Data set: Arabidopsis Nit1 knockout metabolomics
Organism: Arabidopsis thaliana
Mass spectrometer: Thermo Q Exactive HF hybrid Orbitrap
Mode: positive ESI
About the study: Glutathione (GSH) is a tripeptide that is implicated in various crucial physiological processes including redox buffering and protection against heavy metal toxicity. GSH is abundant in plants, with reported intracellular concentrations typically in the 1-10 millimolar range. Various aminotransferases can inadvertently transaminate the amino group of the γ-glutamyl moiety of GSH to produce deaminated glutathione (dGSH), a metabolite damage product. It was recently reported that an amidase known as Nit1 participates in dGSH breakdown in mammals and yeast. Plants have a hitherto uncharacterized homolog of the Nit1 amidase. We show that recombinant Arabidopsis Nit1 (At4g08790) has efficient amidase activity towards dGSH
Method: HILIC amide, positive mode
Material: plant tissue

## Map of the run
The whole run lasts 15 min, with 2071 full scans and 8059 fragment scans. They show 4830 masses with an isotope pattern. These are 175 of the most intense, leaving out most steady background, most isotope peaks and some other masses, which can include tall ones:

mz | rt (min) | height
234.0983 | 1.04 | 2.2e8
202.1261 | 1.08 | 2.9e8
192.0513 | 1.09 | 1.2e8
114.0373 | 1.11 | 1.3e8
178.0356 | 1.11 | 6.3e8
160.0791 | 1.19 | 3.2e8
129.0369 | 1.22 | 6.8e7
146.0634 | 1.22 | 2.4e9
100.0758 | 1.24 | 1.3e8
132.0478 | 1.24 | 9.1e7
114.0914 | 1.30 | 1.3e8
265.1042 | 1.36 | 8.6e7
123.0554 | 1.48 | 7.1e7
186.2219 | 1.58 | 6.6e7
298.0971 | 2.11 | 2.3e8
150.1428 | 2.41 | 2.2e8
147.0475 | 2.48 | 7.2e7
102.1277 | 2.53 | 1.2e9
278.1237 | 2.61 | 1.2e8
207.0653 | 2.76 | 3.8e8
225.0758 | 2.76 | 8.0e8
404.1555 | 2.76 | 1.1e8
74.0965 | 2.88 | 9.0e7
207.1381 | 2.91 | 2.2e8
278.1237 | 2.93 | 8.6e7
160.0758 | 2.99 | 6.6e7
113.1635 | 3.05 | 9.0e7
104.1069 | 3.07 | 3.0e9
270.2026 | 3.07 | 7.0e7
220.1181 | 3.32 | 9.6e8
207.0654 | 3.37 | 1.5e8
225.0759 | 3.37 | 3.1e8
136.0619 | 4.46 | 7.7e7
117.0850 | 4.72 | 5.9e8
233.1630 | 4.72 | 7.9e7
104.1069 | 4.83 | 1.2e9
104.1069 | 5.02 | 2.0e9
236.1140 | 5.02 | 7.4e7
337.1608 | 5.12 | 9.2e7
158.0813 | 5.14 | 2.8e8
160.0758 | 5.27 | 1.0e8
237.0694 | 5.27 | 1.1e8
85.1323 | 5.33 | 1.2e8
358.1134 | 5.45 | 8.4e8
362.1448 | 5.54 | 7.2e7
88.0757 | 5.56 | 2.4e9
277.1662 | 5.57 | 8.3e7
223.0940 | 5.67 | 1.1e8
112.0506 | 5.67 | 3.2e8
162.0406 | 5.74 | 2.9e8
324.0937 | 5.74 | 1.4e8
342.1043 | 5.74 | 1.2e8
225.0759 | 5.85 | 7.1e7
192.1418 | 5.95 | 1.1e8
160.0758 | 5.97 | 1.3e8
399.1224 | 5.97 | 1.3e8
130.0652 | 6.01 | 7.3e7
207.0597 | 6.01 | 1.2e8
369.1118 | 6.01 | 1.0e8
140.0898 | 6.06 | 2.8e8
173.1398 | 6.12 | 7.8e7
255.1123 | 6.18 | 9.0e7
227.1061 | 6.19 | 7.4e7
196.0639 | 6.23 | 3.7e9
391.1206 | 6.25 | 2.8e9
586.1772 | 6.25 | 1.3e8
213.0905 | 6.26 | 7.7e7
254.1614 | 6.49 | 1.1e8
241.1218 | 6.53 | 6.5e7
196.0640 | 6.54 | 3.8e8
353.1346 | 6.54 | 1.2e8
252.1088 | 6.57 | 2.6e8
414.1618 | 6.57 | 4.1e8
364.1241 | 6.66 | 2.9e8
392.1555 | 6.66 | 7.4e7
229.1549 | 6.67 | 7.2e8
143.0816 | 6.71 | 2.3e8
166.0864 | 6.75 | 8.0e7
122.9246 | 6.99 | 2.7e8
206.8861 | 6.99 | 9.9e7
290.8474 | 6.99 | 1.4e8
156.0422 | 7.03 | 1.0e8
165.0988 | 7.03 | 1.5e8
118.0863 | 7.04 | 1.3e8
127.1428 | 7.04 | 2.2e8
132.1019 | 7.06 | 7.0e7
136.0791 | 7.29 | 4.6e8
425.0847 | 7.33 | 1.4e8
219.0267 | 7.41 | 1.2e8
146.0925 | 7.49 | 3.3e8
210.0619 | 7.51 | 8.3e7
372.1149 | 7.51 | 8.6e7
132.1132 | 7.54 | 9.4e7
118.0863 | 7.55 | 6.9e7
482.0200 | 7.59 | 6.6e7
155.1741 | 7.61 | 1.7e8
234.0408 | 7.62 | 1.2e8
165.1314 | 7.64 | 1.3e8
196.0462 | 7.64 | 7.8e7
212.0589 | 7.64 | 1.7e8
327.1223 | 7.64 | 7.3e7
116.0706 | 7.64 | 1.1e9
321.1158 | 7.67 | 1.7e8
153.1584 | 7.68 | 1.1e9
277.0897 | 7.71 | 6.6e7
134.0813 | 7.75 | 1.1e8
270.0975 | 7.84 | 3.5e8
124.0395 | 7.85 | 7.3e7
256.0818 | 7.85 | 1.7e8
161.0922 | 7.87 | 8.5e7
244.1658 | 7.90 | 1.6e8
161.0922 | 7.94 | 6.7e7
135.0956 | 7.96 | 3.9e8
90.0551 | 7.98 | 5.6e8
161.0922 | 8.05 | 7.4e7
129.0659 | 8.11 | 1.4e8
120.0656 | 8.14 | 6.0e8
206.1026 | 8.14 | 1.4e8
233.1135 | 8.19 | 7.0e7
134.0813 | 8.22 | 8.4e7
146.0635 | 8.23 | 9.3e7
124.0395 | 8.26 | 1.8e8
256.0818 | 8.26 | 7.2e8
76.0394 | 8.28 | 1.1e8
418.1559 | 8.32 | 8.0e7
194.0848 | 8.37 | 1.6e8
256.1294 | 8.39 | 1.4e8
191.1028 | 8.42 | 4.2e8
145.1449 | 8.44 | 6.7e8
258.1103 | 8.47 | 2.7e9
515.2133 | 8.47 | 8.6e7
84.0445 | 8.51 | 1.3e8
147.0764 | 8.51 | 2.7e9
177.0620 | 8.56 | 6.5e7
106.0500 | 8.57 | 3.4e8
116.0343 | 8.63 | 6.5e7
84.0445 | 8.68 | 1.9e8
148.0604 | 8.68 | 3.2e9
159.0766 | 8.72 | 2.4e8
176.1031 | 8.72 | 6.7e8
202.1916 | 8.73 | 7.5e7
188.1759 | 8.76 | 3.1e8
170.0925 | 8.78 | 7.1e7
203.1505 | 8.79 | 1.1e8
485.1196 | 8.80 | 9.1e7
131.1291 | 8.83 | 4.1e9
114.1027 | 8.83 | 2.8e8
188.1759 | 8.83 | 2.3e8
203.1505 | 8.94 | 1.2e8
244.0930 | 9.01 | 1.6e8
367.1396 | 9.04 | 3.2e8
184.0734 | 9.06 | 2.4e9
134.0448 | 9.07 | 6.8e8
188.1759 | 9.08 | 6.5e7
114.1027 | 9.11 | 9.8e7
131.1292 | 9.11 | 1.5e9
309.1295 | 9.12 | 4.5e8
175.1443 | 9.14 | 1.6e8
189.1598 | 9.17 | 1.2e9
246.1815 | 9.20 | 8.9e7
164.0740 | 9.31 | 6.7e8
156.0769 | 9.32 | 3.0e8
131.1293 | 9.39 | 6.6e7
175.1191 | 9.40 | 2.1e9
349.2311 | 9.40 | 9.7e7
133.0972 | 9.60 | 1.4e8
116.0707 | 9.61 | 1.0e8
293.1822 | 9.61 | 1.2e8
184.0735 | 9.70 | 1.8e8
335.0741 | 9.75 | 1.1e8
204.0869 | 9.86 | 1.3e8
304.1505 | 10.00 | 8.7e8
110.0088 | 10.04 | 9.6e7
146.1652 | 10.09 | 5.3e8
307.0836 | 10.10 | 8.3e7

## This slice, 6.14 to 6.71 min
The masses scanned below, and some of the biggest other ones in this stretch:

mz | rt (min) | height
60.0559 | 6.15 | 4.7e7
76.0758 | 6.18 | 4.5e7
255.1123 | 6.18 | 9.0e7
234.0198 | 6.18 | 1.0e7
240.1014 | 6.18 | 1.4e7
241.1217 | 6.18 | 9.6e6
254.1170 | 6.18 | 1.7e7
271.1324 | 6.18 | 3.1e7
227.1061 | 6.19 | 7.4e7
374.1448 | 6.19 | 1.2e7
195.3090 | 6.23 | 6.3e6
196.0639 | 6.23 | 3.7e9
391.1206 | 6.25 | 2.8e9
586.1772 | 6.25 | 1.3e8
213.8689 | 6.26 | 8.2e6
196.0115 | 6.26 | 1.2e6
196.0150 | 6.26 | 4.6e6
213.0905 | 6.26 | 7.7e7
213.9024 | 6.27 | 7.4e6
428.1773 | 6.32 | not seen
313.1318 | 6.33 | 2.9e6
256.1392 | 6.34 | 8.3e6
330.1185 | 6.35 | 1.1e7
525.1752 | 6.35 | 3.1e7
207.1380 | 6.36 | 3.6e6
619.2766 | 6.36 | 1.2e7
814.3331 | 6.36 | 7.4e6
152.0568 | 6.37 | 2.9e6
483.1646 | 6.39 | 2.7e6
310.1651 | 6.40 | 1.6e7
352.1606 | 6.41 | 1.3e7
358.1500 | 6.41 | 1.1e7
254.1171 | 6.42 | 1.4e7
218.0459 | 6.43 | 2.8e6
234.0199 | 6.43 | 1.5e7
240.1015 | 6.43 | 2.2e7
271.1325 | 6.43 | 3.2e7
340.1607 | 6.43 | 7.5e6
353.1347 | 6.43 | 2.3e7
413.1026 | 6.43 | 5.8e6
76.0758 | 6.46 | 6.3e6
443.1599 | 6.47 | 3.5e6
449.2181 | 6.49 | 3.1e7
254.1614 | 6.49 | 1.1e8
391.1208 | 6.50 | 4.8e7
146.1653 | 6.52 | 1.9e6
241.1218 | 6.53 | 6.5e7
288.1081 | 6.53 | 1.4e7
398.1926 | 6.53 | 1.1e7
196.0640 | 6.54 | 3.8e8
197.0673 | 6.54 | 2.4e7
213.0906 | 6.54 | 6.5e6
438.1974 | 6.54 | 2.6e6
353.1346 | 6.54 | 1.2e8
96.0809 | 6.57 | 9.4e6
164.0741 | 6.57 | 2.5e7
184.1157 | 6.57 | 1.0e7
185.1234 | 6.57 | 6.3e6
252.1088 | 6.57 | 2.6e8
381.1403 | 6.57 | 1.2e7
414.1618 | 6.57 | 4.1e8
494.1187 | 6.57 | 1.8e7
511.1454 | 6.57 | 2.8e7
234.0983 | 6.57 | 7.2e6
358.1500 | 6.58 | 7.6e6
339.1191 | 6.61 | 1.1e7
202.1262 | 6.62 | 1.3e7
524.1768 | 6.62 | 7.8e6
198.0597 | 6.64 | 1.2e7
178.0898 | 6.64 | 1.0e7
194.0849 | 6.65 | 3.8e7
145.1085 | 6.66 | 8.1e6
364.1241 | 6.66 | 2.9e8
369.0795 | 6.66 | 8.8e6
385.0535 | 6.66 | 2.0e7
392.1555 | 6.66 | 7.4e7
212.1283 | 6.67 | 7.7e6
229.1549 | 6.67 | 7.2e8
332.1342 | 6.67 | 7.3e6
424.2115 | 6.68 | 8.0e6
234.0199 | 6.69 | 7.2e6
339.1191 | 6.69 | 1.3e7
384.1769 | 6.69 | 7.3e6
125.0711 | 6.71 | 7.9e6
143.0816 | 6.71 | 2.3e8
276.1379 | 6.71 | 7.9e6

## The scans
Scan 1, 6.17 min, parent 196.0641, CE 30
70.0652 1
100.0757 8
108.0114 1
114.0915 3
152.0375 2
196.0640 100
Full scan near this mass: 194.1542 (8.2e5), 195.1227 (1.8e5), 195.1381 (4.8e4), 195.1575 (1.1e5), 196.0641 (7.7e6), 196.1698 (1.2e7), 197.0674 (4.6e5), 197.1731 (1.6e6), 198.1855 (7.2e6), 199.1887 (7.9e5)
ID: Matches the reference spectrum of MES. Formula C6H13NO4S, ion [M+H]+, structure C1COCCN1CCS(=O)(=O)O. A positional isomer or stereoisomer could give the same spectrum. (Organoheterocyclic compounds > Oxazinanes).
Fragment ions:
  70.0652 C4H8N+ loss of C2H6O4S
  100.0757 C5H10NO+ methylene-morpholinium
  108.0114 C2H6NO2S+ loss of C4H8O2
  114.0915 C6H12NO+ (*CCN1CCOCC1)
  152.0375 C4H10NO3S+ loss of C2H4O
  196.0640 precursor

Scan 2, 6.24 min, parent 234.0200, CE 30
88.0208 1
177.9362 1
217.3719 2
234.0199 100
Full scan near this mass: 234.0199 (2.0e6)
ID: Ion formula C6H13KNO4S+; adduct and structure open. This ion alone may not settle the call.

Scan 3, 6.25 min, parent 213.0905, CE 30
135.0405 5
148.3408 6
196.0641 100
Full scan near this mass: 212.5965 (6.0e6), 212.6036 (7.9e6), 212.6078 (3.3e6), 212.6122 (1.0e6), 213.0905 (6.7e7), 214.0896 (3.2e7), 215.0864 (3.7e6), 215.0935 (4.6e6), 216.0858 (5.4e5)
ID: Comes out with scan 1, and the two masses fit one molecule, C6H13NO4S, as [M+H]+ there and [M+NH4]+ here. That would make the ion C6H17N2O4S+.
Fragment ions:
  135.0405 C3H7N2O4+
  196.0641 C6H14NO4S+ loss of NH3

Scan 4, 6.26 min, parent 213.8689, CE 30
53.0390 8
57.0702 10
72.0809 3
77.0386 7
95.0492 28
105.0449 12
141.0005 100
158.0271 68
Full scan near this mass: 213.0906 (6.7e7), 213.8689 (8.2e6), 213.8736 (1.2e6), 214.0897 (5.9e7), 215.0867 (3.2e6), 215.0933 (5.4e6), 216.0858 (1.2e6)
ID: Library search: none. No formula scored well. The spectrum may be mixed.

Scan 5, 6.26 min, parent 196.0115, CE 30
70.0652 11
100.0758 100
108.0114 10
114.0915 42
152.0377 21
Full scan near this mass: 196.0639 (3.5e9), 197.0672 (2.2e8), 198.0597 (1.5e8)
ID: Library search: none. No formula scored well. The spectrum may be mixed.

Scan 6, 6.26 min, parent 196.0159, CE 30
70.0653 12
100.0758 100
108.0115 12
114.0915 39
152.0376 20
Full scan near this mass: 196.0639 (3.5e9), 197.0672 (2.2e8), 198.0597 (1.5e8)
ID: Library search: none. No formula scored well. The spectrum may be mixed.

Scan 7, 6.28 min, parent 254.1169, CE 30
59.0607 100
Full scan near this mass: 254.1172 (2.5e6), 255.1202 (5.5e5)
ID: Tentative composition C8H20N3O4S+. This scan alone may not settle the call.
Fragment ions:
  59.0607 C2H7N2+ loss of C6H13NO4S

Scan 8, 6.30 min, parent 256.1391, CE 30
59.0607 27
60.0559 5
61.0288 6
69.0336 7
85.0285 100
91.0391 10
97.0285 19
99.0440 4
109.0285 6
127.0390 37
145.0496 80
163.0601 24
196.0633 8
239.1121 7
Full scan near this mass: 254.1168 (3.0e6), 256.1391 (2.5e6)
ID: Tentatively 2-Hydroxypropyl beta-D-glucopyranoside, CC(O)COC1OC(CO)C(O)C(O)C1O or a related isomer (C9H18O7, [M+NH4]+). Likely class: Organooxygen compounds.
Fragment ions:
  61.0288 C2H5O2+ loss of C7H17NO5
  69.0336 C4H5O+
  85.0285 C4H5O2+
  91.0391 C3H7O3+ loss of C6H15NO4
  97.0285 C5H5O2+
  109.0285 C6H5O2+
  127.0390 C6H7O3+
  145.0496 C6H9O4+
  163.0601 C6H11O5+
  239.1121 C9H19O7+ loss of NH3
Ranked candidates for C9H18O7 [M+NH4]+:
  0.24 2-Hydroxypropyl beta-D-glucopyranoside, CC(O)COC1OC(CO)C(O)C(O)C1O
  0.76 not listed

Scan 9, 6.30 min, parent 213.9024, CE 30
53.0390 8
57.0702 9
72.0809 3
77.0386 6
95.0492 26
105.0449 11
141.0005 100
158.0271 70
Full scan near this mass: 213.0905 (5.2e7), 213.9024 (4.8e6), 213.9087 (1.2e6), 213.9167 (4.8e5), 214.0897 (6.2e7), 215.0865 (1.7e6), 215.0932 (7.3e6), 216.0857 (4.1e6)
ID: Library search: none. No formula scored well. The spectrum may be mixed.

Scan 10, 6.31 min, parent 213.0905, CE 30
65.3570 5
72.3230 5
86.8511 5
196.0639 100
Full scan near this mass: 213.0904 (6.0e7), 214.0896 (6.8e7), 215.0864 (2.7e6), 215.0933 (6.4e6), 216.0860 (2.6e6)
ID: Elutes with scan 1, and the two masses fit one molecule, C6H13NO4S, as [M+H]+ there and [M+NH4]+ here. So this ion is probably C6H17N2O4S+.
Fragment ions:
  196.0639 C6H14NO4S+ loss of NH3

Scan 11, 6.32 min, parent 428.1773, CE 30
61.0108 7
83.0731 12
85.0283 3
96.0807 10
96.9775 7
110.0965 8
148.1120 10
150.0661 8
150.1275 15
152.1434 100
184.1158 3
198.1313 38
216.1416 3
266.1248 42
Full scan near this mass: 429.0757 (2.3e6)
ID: Tentative composition C17H34NO7S2+.
Fragment ions:
  61.0108 C2H5S+
  96.0807 C6H10N+
  96.9775 CH5OS2+
  110.0965 C7H12N+
  148.1120 C10H14N+
  150.1275 C10H16N+
  152.1434 C10H18N+
  198.1313 C11H20NS+
  266.1248 C11H24NO2S2+ loss of C6H10O5
Ranked candidates for C17H33NO7S2 [M+H]+:
  0.15 C[S+]([O-])CCCCCCCCCC(=NO)SC1OC(CO)C(O)C(O)C1O (in silico)
  0.85 not listed

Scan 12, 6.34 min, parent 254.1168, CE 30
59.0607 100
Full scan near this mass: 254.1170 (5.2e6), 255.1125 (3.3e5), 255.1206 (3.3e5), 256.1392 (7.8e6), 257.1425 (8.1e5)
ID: Tentative composition C8H20N3O4S+. This scan alone may not settle the call.
Fragment ions:
  59.0607 C2H7N2+ loss of C6H13NO4S

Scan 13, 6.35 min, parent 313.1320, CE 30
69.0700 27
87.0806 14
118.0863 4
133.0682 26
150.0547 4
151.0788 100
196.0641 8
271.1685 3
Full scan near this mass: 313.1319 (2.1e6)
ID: C12H25O7S+; most likely C12H24O7S as [M+H]+. No structure assigned.
Fragment ions:
  69.0700 C5H9+
  87.0806 C5H11O+
  133.0682 C6H13OS+ loss of C6H12O6
  151.0788 C6H15O2S+ loss of C6H10O5
Ranked candidates for C12H24O7S [M+H]+:
  0.14 C[S+]([O-])CCCCCOC1OC(CO)C(O)C(O)C1O (in silico)
  0.86 not listed

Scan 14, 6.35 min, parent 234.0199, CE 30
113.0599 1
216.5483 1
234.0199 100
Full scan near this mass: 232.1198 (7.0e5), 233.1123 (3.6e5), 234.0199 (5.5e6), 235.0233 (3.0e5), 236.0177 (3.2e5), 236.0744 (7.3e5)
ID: Ion formula C6H13KNO4S+; adduct and structure open. This ion alone may not settle the call.

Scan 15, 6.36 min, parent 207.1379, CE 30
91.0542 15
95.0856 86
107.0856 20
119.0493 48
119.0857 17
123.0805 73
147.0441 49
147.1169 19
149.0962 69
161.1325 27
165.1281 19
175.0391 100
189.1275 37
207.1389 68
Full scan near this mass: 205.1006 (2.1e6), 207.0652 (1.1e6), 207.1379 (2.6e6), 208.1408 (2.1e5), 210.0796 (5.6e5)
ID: Ion formula C13H19O2+; adduct and structure open.
Fragment ions:
  91.0542 C7H7+ loss of C6H12O2
  95.0856 C7H11+ loss of C6H8O2
  107.0856 C8H11+ loss of C5H8O2
  119.0493 C8H7O+ loss of C5H12O
  119.0857 C9H11+ loss of C4H8O2
  123.0805 C8H11O+ loss of C5H8O
  147.1169 C11H15+ loss of C2H4O2
  149.0962 C10H13O+ loss of C3H6O
  161.1325 C12H17+ loss of CH2O2
  165.1281 C11H17O+ loss of C2H2O
  189.1275 C13H17O+ loss of H2O
  207.1389 precursor

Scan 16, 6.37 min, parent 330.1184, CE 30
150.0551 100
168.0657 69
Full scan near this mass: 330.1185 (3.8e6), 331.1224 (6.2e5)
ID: C14H20NO8+; most likely C14H19NO8 as [M+H]+. No structure assigned.
Fragment ions:
  150.0551 C8H8NO2+ loss of C6H12O6
  168.0657 C8H10NO3+ loss of C6H10O5

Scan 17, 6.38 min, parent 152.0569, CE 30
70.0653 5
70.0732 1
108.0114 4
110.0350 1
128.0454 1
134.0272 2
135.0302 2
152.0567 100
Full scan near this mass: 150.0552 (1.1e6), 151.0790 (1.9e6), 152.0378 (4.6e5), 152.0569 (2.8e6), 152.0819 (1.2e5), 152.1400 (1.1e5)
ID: Ion formula C5H6N5O+; adduct and structure open.

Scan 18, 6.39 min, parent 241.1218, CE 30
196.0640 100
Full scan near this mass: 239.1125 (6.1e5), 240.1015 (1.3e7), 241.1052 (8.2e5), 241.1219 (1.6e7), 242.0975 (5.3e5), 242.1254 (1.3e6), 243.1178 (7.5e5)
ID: Ion formula C8H21N2O4S+; adduct and structure open. This scan alone may not settle the call.
Fragment ions:
  196.0640 C6H14NO4S+ loss of C2H7N

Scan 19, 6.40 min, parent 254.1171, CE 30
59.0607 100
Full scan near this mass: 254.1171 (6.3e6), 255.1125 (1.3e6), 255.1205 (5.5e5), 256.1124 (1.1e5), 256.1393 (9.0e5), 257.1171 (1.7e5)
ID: Tentative composition C8H20N3O4S+. This scan alone may not settle the call.
Fragment ions:
  59.0607 C2H7N2+ loss of C6H13NO4S

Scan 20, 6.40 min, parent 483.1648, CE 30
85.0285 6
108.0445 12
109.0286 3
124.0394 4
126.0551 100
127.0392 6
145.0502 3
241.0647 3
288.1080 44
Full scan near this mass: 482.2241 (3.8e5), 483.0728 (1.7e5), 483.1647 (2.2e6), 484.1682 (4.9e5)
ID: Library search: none. Ranked ion formulas (unconfirmed): C18H31N2O11S+ 0.23. By mass alone: 127.0392 C6H7O3+, 126.0551 C6H8NO2+, 108.0445 C6H6NO+, 85.0285 C4H5O2+.

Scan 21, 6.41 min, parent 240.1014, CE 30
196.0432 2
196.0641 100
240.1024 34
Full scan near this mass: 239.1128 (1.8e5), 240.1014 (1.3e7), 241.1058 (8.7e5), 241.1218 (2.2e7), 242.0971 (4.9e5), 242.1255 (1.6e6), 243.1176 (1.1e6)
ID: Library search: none. Ranked ion formulas (unconfirmed): C7H18N3O4S+ 0.72. Top candidate: [M+H]+ of C7H17N3O4S.

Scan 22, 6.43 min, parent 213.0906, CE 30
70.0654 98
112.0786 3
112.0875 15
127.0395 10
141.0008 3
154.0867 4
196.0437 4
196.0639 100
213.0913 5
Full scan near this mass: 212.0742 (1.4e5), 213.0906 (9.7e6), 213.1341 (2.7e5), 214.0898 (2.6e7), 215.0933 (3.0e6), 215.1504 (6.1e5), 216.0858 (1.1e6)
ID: This mass peaks at the same time as that of scan 1, and together they fit one molecule, C6H13NO4S, as [M+H]+ there and [M+NH4]+ here. That would make the ion C6H17N2O4S+.
Fragment ions:
  70.0654 C4H8N+
  196.0639 C6H14NO4S+ loss of NH3
  213.0913 precursor
Ranked candidates for C6H13NO4S [M+NH4]+:
  0.29 MES, O=S(=O)(O)CCN1CCOCC1
  0.71 not listed

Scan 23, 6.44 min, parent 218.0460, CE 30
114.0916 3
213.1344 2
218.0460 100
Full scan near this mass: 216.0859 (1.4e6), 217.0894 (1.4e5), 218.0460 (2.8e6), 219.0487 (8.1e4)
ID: This mass peaks at the same time as that of scan 2, and the two masses fit one molecule, C6H13NO4S, as [M+K]+ there and [M+Na]+ here. Likely MES, O=S(=O)(O)CCN1CCOCC1 or a close isomer (C6H13NO4S, [M+Na]+). This scan alone may not settle the call.
Fragment ions:
  114.0916 C6H12NO+ loss of HNaO3S
  218.0460 precursor
Ranked candidates for C6H13NO4S [M+Na]+:
  0.16 MES, O=S(=O)(O)CCN1CCOCC1
  0.84 not listed

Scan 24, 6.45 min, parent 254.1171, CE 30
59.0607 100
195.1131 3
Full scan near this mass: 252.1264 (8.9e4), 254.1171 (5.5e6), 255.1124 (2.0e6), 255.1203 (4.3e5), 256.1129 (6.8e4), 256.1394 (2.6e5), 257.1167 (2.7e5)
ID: Tentative composition C8H20N3O4S+.
Fragment ions:
  59.0607 C2H7N2+ loss of C6H13NO4S

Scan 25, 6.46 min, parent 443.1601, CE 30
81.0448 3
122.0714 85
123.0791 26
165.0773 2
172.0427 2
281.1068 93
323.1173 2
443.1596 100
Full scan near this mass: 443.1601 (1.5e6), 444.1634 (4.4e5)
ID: Tentative composition C18H27N4O7S+.
Fragment ions:
  122.0714 C6H8N3+
  123.0791 C6H9N3+•
  281.1068 C12H17N4O2S+ loss of C6H10O5
  443.1596 precursor
Ranked candidates for C18H26N4O7S [M+H]+:
  0.17 Cc1ncc(Cn2c(C)c(CCOC3OC(CO)C(O)C(O)C3O)sc2=O)c(N)n1 (in silico)
  0.83 not listed

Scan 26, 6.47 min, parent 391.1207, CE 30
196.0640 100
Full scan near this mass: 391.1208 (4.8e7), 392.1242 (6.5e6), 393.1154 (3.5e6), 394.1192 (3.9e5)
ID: Likely MES, O=S(=O)(O)CCN1CCOCC1 (C6H13NO4S, [2M+H]+). This ion alone may not settle the call.
Fragment ions:
  196.0640 C6H14NO4S+ loss of C6H13NO4S

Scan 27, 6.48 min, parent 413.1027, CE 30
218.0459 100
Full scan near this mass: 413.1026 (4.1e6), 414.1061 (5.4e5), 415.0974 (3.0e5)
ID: Appears at about the same time as scan 23, and the two masses fit one molecule, C6H13NO4S, as [M+Na]+ there and [2M+Na]+ here. Tentatively MES, O=S(=O)(O)CCN1CCOCC1 or a related isomer (C6H13NO4S, [2M+Na]+). This ion alone may not settle the call.

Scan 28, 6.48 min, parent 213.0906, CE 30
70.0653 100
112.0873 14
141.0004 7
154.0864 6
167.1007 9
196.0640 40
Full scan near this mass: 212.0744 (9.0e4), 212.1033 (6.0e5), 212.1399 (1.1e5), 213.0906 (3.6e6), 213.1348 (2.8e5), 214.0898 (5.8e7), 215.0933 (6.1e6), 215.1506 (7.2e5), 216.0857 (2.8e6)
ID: This mass peaks at the same time as that of scan 1, and together they fit one molecule, C6H13NO4S, as [M+H]+ there and [M+NH4]+ here. The ion is then C6H17N2O4S+.
Fragment ions:
  70.0653 C4H8N+
  196.0640 C6H14NO4S+ loss of NH3
Ranked candidates for C6H13NO4S [M+NH4]+:
  0.29 MES, O=S(=O)(O)CCN1CCOCC1
  0.71 not listed

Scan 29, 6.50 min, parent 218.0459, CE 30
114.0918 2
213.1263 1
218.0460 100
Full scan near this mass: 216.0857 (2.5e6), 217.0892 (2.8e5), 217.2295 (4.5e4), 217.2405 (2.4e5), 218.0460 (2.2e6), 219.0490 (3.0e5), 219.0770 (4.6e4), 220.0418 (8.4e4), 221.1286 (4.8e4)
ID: This mass peaks at the same time as that of scan 2, and together they fit one molecule, C6H13NO4S, as [M+K]+ there and [M+Na]+ here. Likely MES, O=S(=O)(O)CCN1CCOCC1 or a close isomer (C6H13NO4S, [M+Na]+). This scan alone may not settle the call.
Fragment ions:
  114.0918 C6H12NO+ loss of HNaO3S
  218.0460 precursor
Ranked candidates for C6H13NO4S [M+Na]+:
  0.16 MES, O=S(=O)(O)CCN1CCOCC1
  0.84 not listed

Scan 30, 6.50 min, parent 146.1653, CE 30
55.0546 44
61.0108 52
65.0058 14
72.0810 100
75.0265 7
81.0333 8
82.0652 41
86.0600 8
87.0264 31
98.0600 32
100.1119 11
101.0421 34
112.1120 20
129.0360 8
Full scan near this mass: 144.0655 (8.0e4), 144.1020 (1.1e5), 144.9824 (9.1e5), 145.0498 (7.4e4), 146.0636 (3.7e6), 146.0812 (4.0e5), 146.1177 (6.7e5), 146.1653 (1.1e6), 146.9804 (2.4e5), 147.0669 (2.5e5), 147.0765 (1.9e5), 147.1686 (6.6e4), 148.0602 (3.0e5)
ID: Likely spermidine, NCCCCNCCCN or a close isomer (C7H19N3, [M+H]+). The spectrum may be mixed.

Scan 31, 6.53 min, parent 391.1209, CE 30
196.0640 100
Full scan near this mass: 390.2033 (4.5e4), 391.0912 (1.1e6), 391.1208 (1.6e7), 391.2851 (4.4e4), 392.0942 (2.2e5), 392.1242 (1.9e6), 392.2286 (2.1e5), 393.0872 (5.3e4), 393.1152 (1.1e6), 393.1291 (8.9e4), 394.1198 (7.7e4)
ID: Likely MES, O=S(=O)(O)CCN1CCOCC1 (C6H13NO4S, [2M+H]+). This ion alone may not settle the call.
Fragment ions:
  196.0640 C6H14NO4S+ loss of C6H13NO4S

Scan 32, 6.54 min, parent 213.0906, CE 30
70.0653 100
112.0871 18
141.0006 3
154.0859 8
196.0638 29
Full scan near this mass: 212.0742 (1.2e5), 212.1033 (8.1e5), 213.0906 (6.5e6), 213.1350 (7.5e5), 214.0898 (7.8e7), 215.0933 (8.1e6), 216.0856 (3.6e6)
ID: Ion formula C6H17N2O4S+; adduct and structure open. This scan alone may not settle the call.
Fragment ions:
  70.0653 C4H8N+
  196.0638 C6H14NO4S+ loss of NH3
Ranked candidates for C6H13NO4S [M+NH4]+:
  0.29 MES, O=S(=O)(O)CCN1CCOCC1
  0.71 not listed

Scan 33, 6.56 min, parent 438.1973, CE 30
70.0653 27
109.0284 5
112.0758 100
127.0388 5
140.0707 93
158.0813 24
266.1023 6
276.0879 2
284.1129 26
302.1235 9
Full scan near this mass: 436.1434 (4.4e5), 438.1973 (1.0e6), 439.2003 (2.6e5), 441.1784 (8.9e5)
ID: C18H32NO11+; most likely C18H31NO11 as [M+H]+. No structure assigned.
Fragment ions:
  70.0653 C4H8N+
  109.0284 C6H5O2+
  112.0758 C6H10NO+
  127.0388 C6H7O3+
  140.0707 C7H10NO2+
  158.0813 C7H12NO3+
  302.1235 C13H20NO7+ loss of C5H12O4

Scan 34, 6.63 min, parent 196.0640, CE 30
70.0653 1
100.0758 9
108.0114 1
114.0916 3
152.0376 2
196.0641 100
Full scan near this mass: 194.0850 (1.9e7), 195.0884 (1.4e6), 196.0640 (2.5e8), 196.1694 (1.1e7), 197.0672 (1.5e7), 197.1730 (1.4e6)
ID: Neutral formula C6H13NO4S ([M+H]+); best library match MES, SMILES O=S(=O)(O)CCN1CCOCC1. (Organoheterocyclic compounds / Oxazinanes).
Fragment ions:
  70.0653 C4H8N+ loss of C2H6O4S
  100.0758 C5H10NO+ methylene-morpholinium
  108.0114 C2H6NO2S+ loss of C4H8O2
  114.0916 C6H12NO+ (*CCN1CCOCC1)
  152.0376 C4H10NO3S+ loss of C2H4O
  196.0641 precursor

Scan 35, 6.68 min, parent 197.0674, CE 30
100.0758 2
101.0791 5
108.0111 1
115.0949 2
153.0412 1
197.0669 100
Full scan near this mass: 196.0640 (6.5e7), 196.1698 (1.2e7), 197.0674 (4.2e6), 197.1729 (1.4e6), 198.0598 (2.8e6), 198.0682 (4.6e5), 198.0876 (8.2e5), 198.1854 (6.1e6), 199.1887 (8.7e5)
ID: Ion formula C6H14NO4S+; adduct and structure open. What was isolated is the M+1 isotope of that ion.

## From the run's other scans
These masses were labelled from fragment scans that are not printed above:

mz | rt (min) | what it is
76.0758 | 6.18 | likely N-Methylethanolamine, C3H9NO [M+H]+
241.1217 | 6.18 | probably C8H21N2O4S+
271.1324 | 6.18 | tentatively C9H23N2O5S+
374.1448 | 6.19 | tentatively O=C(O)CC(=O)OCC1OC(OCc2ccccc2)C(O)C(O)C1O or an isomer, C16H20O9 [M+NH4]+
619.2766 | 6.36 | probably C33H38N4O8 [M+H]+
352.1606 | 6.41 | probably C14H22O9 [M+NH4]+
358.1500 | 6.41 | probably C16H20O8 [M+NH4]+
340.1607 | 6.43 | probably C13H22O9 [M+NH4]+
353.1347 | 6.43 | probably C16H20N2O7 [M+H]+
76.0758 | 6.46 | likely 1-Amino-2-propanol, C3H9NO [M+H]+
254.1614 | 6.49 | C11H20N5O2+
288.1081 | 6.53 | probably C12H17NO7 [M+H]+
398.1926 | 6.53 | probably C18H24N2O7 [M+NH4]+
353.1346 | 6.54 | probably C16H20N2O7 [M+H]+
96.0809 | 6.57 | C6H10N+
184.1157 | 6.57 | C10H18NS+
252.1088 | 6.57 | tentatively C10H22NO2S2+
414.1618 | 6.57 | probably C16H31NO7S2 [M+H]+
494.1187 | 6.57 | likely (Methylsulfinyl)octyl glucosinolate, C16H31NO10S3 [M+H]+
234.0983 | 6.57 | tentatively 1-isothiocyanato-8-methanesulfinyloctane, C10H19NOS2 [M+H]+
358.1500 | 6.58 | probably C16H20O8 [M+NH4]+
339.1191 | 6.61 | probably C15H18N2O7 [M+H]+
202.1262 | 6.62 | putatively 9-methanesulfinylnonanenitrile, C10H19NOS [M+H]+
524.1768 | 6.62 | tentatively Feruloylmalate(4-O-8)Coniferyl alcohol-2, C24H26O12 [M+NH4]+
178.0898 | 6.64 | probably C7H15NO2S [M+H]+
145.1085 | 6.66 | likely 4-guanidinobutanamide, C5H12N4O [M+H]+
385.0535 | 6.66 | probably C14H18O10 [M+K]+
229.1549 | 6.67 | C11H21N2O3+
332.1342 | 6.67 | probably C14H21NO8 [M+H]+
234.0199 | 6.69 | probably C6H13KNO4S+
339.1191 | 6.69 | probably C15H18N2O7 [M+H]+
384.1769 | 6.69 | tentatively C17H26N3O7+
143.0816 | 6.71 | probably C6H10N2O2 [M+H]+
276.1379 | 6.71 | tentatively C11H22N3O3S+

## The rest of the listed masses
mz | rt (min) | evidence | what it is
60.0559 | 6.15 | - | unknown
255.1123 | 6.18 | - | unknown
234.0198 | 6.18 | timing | probably [M+K]+ of the molecule that gives 196.0639 (putatively MES), usually a lab contaminant
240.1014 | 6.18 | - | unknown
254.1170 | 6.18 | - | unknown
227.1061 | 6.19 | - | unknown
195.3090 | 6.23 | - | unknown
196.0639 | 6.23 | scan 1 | putatively MES, C6H13NO4S [M+H]+, usually a lab contaminant
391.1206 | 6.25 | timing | probably [2M+H]+ of the molecule that gives 196.0639 (putatively MES), usually a lab contaminant
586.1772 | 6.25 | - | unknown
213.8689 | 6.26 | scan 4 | unknown
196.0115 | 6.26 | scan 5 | unknown
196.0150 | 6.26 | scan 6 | unknown
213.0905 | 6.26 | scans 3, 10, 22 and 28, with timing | probably [M+NH4]+ of the molecule that gives 196.0639 (putatively MES), usually a lab contaminant
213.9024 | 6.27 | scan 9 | unknown
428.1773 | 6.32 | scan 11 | tentatively C17H34NO7S2+ (not in the survey scan, so doubtful)
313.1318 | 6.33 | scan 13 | probably C12H24O7S [M+H]+
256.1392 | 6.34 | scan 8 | tentatively 2-Hydroxypropyl beta-D-glucopyranoside or an isomer, C9H18O7 [M+NH4]+
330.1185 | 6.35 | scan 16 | probably C14H19NO8 [M+H]+
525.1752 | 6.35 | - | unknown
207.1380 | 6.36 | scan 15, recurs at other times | C13H19O2+ (perhaps background, or a peak's tail)
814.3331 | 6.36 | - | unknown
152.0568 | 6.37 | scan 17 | probably C5H6N5O+
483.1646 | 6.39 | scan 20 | unknown
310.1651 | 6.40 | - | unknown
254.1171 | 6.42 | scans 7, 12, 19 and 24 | tentatively C8H20N3O4S+
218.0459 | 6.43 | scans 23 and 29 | likely MES or an isomer, C6H13NO4S [M+Na]+, usually a lab contaminant
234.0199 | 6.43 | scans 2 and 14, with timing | probably [M+K]+ of the molecule that gives 218.0459 (likely MES or an isomer), usually a lab contaminant
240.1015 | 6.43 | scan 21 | unknown
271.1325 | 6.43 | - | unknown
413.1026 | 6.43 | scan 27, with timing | probably [2M+Na]+ of the molecule that gives 218.0459 (likely MES or an isomer), usually a lab contaminant
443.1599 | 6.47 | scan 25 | tentatively C18H27N4O7S+
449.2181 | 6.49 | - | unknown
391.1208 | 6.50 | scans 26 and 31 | likely MES, C6H13NO4S [2M+H]+, usually a lab contaminant
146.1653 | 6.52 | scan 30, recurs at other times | likely spermidine or an isomer, C7H19N3 [M+H]+ (the spectrum may be mixed) (perhaps background, or a peak's tail)
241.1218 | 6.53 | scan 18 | probably C8H21N2O4S+
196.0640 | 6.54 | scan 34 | putatively MES, C6H13NO4S [M+H]+, usually a lab contaminant
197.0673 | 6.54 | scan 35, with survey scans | probably an isotope peak of 196.0640
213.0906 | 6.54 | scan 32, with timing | probably [M+NH4]+ of the molecule that gives 196.0640 (putatively MES), usually a lab contaminant
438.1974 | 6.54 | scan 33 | probably C18H31NO11 [M+H]+
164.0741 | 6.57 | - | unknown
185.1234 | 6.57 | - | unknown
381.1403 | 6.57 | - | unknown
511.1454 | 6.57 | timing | probably [M+NH4]+ of the molecule that gives 494.1187 (likely (Methylsulfinyl)octyl glucosinolate)
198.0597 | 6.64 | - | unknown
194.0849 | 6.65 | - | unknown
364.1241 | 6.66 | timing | probably [M+NH4]+ of the molecule that gives 385.0535 (C14H18O10)
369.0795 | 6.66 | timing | probably [M+Na]+ of the molecule that gives 385.0535 (C14H18O10)
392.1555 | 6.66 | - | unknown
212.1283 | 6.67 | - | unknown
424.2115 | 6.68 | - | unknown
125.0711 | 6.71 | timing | probably [M+H-H2O]+ of the molecule that gives 143.0816 (C6H10N2O2)

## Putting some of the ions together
- At 6.23 min, 4 masses probably come from one molecule, putatively MES (C6H13NO4S), usually a lab contaminant: 196.0639 [M+H]+, 213.0905 [M+NH4]+, 234.0198 [M+K]+ and 391.1206 [2M+H]+.
- At 6.43 min, 3 masses probably come from one molecule, likely MES or an isomer (C6H13NO4S), usually a lab contaminant: 218.0459 [M+Na]+, 234.0199 [M+K]+ and 413.1026 [2M+Na]+.
- At 6.54 min, 2 masses probably come from one molecule, putatively MES (C6H13NO4S), usually a lab contaminant: 196.0640 [M+H]+ and 213.0906 [M+NH4]+.
- At 6.57 min, 2 masses probably come from one molecule, likely (Methylsulfinyl)octyl glucosinolate (C16H31NO10S3): 494.1187 [M+H]+ and 511.1454 [M+NH4]+.
- At 6.66 min, 3 masses probably come from one molecule, C14H18O10: 385.0535 [M+K]+, 369.0795 [M+Na]+ and 364.1241 [M+NH4]+.
- At 6.71 min, 2 masses probably come from one molecule, C6H10N2O2: 143.0816 [M+H]+ and 125.0711 [M+H-H2O]+.